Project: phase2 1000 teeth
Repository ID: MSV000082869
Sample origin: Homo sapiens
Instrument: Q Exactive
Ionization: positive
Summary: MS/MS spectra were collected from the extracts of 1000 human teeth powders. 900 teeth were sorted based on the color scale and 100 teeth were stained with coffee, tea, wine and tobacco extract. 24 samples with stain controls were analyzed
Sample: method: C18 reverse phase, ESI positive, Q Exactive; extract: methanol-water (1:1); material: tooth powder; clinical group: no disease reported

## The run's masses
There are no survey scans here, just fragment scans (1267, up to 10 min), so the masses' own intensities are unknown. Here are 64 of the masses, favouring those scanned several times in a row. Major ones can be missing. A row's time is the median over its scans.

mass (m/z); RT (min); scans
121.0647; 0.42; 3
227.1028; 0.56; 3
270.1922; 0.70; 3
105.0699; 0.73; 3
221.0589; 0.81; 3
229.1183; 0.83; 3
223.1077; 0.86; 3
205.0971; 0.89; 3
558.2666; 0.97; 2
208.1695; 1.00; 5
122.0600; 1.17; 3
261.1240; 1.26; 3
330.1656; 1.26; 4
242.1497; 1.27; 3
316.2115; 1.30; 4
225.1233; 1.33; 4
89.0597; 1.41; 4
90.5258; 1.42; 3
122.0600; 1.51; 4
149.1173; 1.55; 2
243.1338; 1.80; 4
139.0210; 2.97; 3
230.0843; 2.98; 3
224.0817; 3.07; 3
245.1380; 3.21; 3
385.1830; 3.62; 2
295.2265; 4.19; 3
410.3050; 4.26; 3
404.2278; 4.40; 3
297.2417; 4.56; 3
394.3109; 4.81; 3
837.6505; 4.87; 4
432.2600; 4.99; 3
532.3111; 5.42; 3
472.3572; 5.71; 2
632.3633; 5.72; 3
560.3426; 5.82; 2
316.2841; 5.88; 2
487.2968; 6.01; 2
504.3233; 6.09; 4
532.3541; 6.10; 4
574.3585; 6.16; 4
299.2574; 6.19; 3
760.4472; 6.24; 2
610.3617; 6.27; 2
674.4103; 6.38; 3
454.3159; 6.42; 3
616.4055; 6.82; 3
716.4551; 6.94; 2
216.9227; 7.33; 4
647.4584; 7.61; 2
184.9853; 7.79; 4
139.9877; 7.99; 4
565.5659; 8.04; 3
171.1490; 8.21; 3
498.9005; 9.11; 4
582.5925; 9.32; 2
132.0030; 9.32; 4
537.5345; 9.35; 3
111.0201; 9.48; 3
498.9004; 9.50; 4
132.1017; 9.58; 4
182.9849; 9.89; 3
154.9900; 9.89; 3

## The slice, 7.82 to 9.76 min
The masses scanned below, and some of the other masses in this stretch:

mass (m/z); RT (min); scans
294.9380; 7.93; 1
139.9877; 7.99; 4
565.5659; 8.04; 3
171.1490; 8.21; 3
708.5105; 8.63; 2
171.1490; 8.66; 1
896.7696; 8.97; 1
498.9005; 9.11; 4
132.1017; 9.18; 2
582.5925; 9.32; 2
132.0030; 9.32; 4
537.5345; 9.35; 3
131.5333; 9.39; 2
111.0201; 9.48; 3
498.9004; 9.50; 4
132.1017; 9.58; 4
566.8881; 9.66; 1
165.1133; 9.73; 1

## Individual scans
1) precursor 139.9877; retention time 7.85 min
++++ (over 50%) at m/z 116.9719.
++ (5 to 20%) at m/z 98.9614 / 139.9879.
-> Likely inorganic or metal-containing ion. (p = 0.80)

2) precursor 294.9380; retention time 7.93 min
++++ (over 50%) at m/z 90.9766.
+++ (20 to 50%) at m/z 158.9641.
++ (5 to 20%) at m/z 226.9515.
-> Likely salt cluster ion. (p = 0.80)

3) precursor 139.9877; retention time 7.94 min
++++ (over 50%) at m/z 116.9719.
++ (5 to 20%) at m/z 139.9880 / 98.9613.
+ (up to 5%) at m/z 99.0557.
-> Likely inorganic or metal-containing ion. This scan alone may not settle the call. (p = 0.78)

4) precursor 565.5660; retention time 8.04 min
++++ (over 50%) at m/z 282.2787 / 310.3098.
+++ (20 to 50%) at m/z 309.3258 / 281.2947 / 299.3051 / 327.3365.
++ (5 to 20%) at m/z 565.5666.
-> The ion is C36H73N2O2+. (p = 1.00) Class: Fatty Acyls.

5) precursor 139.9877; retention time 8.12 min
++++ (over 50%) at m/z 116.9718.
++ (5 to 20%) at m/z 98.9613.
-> Likely inorganic or metal-containing ion. (p = 0.80)

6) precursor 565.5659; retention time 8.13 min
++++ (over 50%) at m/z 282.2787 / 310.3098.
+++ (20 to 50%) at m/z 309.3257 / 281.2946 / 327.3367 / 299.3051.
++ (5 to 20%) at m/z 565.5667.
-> Likely N-[2-(hexadecanoylamino)ethyl]octadecanamide, CCCCCCCCCCCCCCCCCC(=O)NCCNC(=O)CCCCCCCCCCCCCCC or a close isomer (C36H72N2O2, [M+H]+). (p = 0.73) Class: Fatty Acyls.

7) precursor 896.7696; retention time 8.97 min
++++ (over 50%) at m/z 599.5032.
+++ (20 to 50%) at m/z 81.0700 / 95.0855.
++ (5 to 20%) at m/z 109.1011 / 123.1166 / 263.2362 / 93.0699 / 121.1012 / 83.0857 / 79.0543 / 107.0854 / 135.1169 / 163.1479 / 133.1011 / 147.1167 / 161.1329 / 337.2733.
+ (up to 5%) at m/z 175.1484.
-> Level 3: TG 54:6 | C57H98O6 | [M+NH4]+. Sum composition; the individual chains are not resolved.

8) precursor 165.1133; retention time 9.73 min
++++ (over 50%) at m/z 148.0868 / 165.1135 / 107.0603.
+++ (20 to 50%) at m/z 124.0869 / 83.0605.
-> The ion is C8H13N4+. (p = 1.00)

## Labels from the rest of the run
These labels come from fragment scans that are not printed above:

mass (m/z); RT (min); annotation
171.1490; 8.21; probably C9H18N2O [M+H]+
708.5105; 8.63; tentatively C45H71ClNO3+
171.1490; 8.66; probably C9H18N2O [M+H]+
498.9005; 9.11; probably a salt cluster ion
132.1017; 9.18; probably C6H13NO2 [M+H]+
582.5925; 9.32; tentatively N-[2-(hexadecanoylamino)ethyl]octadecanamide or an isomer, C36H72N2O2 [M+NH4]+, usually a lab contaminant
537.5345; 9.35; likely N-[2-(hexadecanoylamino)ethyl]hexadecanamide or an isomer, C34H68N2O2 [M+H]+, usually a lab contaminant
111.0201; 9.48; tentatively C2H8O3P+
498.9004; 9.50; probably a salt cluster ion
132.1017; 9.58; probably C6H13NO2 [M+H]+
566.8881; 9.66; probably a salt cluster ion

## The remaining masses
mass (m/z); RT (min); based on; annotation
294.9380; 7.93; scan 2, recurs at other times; probably a salt cluster ion (perhaps background, or a peak's tail)
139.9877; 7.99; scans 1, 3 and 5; probably an inorganic or metal-containing ion
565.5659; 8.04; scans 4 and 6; likely N-[2-(hexadecanoylamino)ethyl]octadecanamide or an isomer, C36H72N2O2 [M+H]+, usually a lab contaminant
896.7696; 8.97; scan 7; TG 54:6, C57H98O6 [M+NH4]+
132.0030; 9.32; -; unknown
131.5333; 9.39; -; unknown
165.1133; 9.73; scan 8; C8H13N4+